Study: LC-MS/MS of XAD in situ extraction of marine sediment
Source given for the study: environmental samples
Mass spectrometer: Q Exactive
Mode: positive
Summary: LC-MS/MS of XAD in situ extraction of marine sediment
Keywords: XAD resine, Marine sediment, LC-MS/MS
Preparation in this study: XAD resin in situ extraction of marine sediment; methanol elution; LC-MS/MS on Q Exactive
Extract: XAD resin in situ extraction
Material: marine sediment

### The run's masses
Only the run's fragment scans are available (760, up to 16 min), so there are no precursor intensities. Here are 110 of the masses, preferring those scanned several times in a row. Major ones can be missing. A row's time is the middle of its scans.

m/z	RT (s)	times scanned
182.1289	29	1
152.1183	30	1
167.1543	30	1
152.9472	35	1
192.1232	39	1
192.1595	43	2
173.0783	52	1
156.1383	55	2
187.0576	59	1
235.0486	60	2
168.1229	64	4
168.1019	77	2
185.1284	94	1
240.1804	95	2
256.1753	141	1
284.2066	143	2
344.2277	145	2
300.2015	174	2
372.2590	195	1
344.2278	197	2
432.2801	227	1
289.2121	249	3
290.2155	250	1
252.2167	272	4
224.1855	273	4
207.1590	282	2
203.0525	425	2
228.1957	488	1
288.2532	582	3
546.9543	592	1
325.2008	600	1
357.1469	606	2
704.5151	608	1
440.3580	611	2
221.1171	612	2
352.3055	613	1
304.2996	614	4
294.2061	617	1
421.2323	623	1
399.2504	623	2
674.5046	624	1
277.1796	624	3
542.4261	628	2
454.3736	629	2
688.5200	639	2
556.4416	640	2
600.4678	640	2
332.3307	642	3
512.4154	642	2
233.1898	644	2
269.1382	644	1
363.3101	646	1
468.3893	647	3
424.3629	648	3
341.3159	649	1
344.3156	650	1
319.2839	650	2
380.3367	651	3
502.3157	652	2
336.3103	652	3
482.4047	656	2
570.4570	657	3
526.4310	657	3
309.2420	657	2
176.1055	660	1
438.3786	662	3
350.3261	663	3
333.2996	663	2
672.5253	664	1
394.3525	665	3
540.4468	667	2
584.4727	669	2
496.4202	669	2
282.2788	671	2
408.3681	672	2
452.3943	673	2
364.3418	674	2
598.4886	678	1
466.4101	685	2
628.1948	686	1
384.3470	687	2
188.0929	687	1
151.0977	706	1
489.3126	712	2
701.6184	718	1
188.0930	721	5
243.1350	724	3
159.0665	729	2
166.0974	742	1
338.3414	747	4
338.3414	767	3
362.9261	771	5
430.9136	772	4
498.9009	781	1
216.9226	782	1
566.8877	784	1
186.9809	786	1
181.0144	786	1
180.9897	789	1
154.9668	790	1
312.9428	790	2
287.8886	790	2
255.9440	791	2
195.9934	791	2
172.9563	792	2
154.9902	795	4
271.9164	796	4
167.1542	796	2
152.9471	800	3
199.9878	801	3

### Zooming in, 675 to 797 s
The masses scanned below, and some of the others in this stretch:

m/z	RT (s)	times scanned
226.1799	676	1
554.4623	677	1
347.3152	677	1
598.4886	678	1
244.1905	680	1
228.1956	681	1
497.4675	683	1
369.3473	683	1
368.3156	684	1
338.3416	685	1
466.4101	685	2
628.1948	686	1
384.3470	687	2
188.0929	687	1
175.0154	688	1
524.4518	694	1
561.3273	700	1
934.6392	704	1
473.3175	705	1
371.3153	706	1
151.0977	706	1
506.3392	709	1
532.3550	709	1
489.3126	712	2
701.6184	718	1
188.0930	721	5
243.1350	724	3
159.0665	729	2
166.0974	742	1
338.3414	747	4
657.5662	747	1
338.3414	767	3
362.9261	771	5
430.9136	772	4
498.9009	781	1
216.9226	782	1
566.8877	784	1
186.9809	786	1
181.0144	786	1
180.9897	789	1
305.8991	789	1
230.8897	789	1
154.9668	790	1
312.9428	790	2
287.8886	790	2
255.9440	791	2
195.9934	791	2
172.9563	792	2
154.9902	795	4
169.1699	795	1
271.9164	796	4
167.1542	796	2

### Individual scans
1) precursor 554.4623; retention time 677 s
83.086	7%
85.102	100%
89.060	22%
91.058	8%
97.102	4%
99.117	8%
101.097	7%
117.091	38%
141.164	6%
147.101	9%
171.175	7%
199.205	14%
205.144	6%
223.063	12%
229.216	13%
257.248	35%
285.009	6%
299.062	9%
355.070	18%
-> Fragment formulas: 257.248 C16H33O2+, 199.205 C13H27O+, 117.091 C6H13O2+, 85.102 C6H13+. C29H64NO8+; most likely C29H60O8 as [M+NH4]+. No structure assigned. Confidence 0.90.
Structure candidates for C29H60O8 [M+NH4]+, most likely first: CCCCCCCCCCOCC(C)OCC(C)OCC(C)OCC(C)OCC(C)OCCOCCO (in silico): 0.22; other: 0.78

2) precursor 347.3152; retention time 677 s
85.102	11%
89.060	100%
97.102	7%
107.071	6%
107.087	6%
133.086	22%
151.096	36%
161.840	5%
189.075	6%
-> Peaks explained: 151.096 C6H15O4+, 97.102 C7H13+, 85.102 C6H13+. Likely 2-[2-(2-tetradecoxyethoxy)ethoxy]ethanol, CCCCCCCCCCCCCCOCCOCCOCCO or a close isomer (C20H42O4, [M+H]+). Confidence 0.72.

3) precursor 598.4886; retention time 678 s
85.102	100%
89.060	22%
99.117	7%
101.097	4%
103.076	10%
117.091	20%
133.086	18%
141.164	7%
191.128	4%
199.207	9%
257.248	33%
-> Fragment formulas: 257.248 C16H33O2+, 117.091 C6H13O2+, 85.102 C6H13+. C31H68NO9+; most likely C31H64O9 as [M+NH4]+. No structure assigned. Confidence 0.89.
Structure candidates for C31H64O9 [M+NH4]+, most likely first: CCCCCCCCCCOCC(C)OCC(C)OCC(C)OCC(C)OCC(C)OCCOCCOCCO (in silico): 0.22; other: 0.78

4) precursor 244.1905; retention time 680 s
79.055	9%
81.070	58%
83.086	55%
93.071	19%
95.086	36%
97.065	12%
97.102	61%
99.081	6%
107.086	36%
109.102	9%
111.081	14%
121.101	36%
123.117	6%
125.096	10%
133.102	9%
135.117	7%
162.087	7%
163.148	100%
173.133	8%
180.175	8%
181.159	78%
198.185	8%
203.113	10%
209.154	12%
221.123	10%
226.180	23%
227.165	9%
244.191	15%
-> Assigned ions: 181.159 C12H21O+, 163.148 C12H19+. Composition C13H26NO3+; not identified further. Confidence 1.00.

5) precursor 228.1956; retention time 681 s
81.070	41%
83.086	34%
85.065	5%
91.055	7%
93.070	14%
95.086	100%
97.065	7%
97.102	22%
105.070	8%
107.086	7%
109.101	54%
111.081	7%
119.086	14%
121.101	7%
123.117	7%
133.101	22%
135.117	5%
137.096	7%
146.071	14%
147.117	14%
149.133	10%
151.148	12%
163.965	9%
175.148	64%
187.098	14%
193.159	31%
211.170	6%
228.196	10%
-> Peaks explained: 193.159 C13H21O+, 175.148 C13H19+, 109.101 C8H13+, 95.086 C7H11+, 83.086 C6H11+, 81.070 C6H9+. Composition C13H26NO2+; not identified further. Confidence 1.00.

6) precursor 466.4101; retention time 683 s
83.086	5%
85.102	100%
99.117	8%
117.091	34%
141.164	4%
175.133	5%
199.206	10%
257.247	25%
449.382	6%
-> Peaks explained: 199.206 C13H27O+, 117.091 C6H13O2+, 99.117 C7H15+, 85.102 C6H13+. C25H56NO6+; most likely C25H52O6 as [M+NH4]+. No structure assigned. Confidence 0.97. Class: Organooxygen compounds.
Structure candidates for C25H52O6 [M+NH4]+, most likely first: CCCCCCCCCCOCC(C)OCC(C)OCC(C)OCC(C)OCC(C)O (in silico): 0.19; CCCCCCCCCCOC(C)COC(C)COC(C)COC(C)COC(C)CO: 0.04; other: 0.77

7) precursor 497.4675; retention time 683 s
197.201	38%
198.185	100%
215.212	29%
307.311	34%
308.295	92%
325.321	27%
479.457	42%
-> Assigned product ions: 479.457 C30H59N2O2+, 325.321 C20H41N2O+, 307.311 C20H39N2+, 215.212 C12H27N2O+, 198.185 C12H24NO+, 197.201 C12H25N2+. C30H61N2O3+; most likely C30H60N2O3 as [M+H]+. No structure assigned. Confidence 0.98.
Structure candidates for C30H60N2O3 [M+H]+, most likely first: N-[2-(decanoylamino)ethyl]-12-hydroxyoctadecanamide, CCCCCCCCCC(=O)NCCNC(=O)CCCCCCCCCCC(O)CCCCCC: 0.48; other: 0.52

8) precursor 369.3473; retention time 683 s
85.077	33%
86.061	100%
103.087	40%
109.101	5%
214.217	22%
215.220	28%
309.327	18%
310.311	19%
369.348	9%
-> Peaks explained: 103.087 C4H11N2O+, 86.061 C4H8NO+. C22H45N2O2+; most likely C22H44N2O2 as [M+H]+. No structure assigned. Confidence 0.95.
Structure candidates for C22H44N2O2 [M+H]+, most likely first: CCCCCCCCCCCCCCCCCC(=O)NCCNC(C)=O (in silico): 0.17; other: 0.83

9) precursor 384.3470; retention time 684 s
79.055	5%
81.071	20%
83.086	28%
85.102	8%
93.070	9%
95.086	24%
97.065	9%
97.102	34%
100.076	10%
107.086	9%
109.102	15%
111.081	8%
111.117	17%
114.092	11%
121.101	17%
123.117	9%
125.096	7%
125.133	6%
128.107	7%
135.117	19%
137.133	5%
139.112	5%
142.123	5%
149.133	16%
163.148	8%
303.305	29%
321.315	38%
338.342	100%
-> C23H46NO3+; most likely C23H45NO3 as [M+H]+. No structure assigned. Confidence 0.98.
Structure candidates for C23H45NO3 [M+H]+, most likely first: 23-amino-23-oxotricosanoic acid, NC(=O)CCCCCCCCCCCCCCCCCCCCCC(=O)O: 0.14; other: 0.86

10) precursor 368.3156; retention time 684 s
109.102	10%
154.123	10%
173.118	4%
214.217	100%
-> Fragment formulas: 214.217 C13H28NO+, 173.118 C9H17O3+, 154.123 C9H16NO+, 109.102 C8H13+. Composition C22H42NO3+; not identified further. Confidence 0.98.

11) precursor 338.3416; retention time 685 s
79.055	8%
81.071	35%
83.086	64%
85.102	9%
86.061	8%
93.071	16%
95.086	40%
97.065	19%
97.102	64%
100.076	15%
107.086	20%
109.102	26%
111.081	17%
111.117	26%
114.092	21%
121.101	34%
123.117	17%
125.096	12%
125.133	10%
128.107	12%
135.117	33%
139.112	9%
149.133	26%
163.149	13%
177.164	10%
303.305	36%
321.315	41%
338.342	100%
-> Assigned ions: 321.315 C22H41O+, 97.102 C7H13+, 83.086 C6H11+. Composition C22H44NO+; not identified further. Confidence 1.00.

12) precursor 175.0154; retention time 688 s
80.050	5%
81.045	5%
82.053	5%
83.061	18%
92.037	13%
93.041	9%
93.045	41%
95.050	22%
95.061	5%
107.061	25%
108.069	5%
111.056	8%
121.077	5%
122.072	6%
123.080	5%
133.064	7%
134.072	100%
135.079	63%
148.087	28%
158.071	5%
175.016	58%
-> Mass differences fit HPO3 to 95.050. Ion formula probably C6H8O4P+. Much of the strong signal is not assigned to this ion.

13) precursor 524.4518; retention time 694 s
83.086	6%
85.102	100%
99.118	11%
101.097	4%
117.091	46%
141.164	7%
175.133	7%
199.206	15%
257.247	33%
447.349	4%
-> Fragments: 117.091 C6H13O2+, 85.102 C6H13+. C28H62NO7+; most likely C28H58O7 as [M+NH4]+. No structure assigned. Confidence 0.97.
Structure candidates for C28H58O7 [M+NH4]+, most likely first: CCCCCCCCCCOCC(C)OCC(C)OCC(C)OCC(C)OCC(C)OCC(C)O (in silico): 0.22; other: 0.78

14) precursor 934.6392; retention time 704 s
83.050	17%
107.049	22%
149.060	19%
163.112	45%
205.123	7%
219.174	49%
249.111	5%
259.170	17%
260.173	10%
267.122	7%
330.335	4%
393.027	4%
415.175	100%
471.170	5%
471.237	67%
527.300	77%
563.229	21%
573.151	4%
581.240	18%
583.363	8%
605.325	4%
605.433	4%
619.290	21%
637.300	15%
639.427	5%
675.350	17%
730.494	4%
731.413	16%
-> Fragments: 581.240 C32H37O10+, 527.300 C31H43O7+, 219.174 C15H23O+, 163.112 C11H15O+, 149.060 C9H9O2+, 107.049 C7H7O+. Ion formula probably C56H88NO10+. Confidence 0.88.

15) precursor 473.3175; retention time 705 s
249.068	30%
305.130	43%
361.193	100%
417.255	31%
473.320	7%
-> Assigned ions: 361.193 C21H30O3P+, 305.130 C17H22O3P+, 249.068 C13H14O3P+. C29H46O3P+; most likely C29H45O3P as [M+H]+. No structure assigned. Confidence 0.92.
Structure candidates for C29H45O3P [M+H]+, most likely first: CC(C)(C)c1ccc(OP(C)(=O)Oc2ccc(C(C)(C)C)cc2C(C)(C)C)c(C(C)(C)C)c1: 0.25; bis(2,4-ditert-butylphenyl) methyl phosphite, COP(Oc1ccc(C(C)(C)C)cc1C(C)(C)C)Oc1ccc(C(C)(C)C)cc1C(C)(C)C: 0.14; Cc1cc(C(C)(C)C)c(OP(O)Oc2ccc(C(C)(C)C)cc2C(C)(C)C)c(C(C)(C)C)c1: 0.11; other: 0.50

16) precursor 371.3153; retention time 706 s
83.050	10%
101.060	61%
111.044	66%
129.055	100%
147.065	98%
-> Level 3: C22H42O4 | [M+H]+ | Di(2-ethylhexyl) adipate or isomer | CCCCC(CC)COC(=O)CCCCC(=O)OCC(CC)CCCC

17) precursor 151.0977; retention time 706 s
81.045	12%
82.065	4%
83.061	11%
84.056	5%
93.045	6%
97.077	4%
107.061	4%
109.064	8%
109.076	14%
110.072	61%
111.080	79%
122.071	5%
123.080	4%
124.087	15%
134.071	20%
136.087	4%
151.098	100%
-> Fragment formulas: 134.071 C7H8N3+, 124.087 C6H10N3+, 110.072 C5H8N3+, 109.076 C6H9N2+. Composition C7H11N4+; not identified further. Confidence 0.99.

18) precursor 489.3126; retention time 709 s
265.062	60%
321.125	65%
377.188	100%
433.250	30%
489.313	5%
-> Peaks explained: 377.188 C21H30O4P+, 321.125 C17H22O4P+. C29H46O4P+; most likely C29H45O4P as [M+H]+. No structure assigned. Confidence 0.95.

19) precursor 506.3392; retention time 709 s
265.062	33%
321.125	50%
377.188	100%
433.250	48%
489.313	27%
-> Appears at about the same time as scan 18, and together they fit one molecule, C29H45O4P, as [M+H]+ there and [M+NH4]+ here. So this ion is probably C29H49NO4P+.

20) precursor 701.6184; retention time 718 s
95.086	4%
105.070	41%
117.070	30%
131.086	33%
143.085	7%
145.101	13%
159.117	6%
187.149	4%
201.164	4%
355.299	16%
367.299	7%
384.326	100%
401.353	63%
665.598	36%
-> Assigned ions: 384.326 C26H42NO+, 145.101 C11H13+, 143.085 C11H11+, 131.086 C10H11+, 117.070 C9H9+, 105.070 C8H9+. Tentatively CCCCCCC(O)CCCCCCCCCCC(=O)NCc1cccc(CNC(=O)CCCCCCCCCCC(O)CCCCCC)c1 or a related isomer (C44H80N2O4, [M+H]+). Confidence 0.53.

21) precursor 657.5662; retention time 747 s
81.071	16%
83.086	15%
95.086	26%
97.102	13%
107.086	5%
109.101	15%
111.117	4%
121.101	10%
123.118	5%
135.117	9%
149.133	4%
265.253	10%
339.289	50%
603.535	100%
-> Assigned product ions: 109.101 C8H13+, 95.086 C7H11+, 83.086 C6H11+, 81.071 C6H9+. Composition C39H77O7+; not identified further.

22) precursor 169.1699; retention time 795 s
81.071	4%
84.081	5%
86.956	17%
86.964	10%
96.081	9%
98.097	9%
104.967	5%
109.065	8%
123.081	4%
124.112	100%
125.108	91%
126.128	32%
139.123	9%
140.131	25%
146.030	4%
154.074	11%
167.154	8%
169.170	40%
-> Assigned product ions: 139.123 C8H15N2+, 126.128 C8H16N+, 125.108 C7H13N2+, 124.112 C8H14N+. C10H21N2+; most likely C10H20N2 as [M+H]+. No structure assigned. Confidence 0.91.

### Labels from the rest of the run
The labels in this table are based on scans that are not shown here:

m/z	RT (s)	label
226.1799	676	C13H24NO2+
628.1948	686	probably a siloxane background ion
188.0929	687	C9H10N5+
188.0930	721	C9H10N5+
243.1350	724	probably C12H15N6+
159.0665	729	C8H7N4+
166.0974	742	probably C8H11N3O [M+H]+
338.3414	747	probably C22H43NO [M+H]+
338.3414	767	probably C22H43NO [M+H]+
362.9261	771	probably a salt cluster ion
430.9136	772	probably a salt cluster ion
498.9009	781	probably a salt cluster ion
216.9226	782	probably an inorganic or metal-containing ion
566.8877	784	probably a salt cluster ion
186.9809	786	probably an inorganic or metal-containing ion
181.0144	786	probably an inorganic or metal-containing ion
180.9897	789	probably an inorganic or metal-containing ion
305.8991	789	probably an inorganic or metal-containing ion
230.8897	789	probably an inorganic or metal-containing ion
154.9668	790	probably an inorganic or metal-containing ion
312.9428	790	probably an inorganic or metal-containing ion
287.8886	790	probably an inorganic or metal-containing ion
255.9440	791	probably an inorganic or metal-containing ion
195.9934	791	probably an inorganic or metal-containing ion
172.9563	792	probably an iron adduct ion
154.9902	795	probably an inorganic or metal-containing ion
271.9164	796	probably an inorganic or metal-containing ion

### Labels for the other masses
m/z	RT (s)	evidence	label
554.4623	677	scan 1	probably C29H60O8 [M+NH4]+, in a PEG-type series, so probably a contaminant
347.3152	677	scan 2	likely 2-[2-(2-tetradecoxyethoxy)ethoxy]ethanol or an isomer, C20H42O4 [M+H]+, usually a lab contaminant
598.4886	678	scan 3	probably C31H64O9 [M+NH4]+, in a PEG-type series, so probably a contaminant
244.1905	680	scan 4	C13H26NO3+
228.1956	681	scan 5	C13H26NO2+
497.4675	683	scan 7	probably C30H60N2O3 [M+H]+
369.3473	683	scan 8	probably C22H44N2O2 [M+H]+
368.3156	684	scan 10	C22H42NO3+
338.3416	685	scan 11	C22H44NO+
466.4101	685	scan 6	probably C25H52O6 [M+NH4]+, in a PEG-type series, so probably a contaminant
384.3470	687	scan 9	probably C23H45NO3 [M+H]+
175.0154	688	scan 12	tentatively C6H8O4P+ (the spectrum may be mixed)
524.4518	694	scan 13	probably C28H58O7 [M+NH4]+
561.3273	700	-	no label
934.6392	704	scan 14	tentatively C56H88NO10+
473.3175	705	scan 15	probably C29H45O3P [M+H]+
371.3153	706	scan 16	tentatively Di(2-ethylhexyl) adipate or an isomer, C22H42O4 [M+H]+, usually a lab contaminant
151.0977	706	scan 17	C7H11N4+
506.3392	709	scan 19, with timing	probably [M+NH4]+ of the molecule that gives 489.3126 (C29H45O4P)
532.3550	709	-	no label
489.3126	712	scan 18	probably C29H45O4P [M+H]+
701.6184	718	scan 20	tentatively CCCCCCC(O)CCCCCCCCCCC(=O)NCc1cccc(CNC(=O)CCCCCCCCCCC(O)CCCCCC)c1 or an isomer, C44H80N2O4 [M+H]+, usually a lab contaminant
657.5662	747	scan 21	probably C39H77O7+
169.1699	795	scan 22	probably C10H20N2 [M+H]+
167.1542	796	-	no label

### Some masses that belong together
- At 712 s, 2 masses probably come from one molecule, C29H45O4P: 489.3126 [M+H]+ and 506.3392 [M+NH4]+.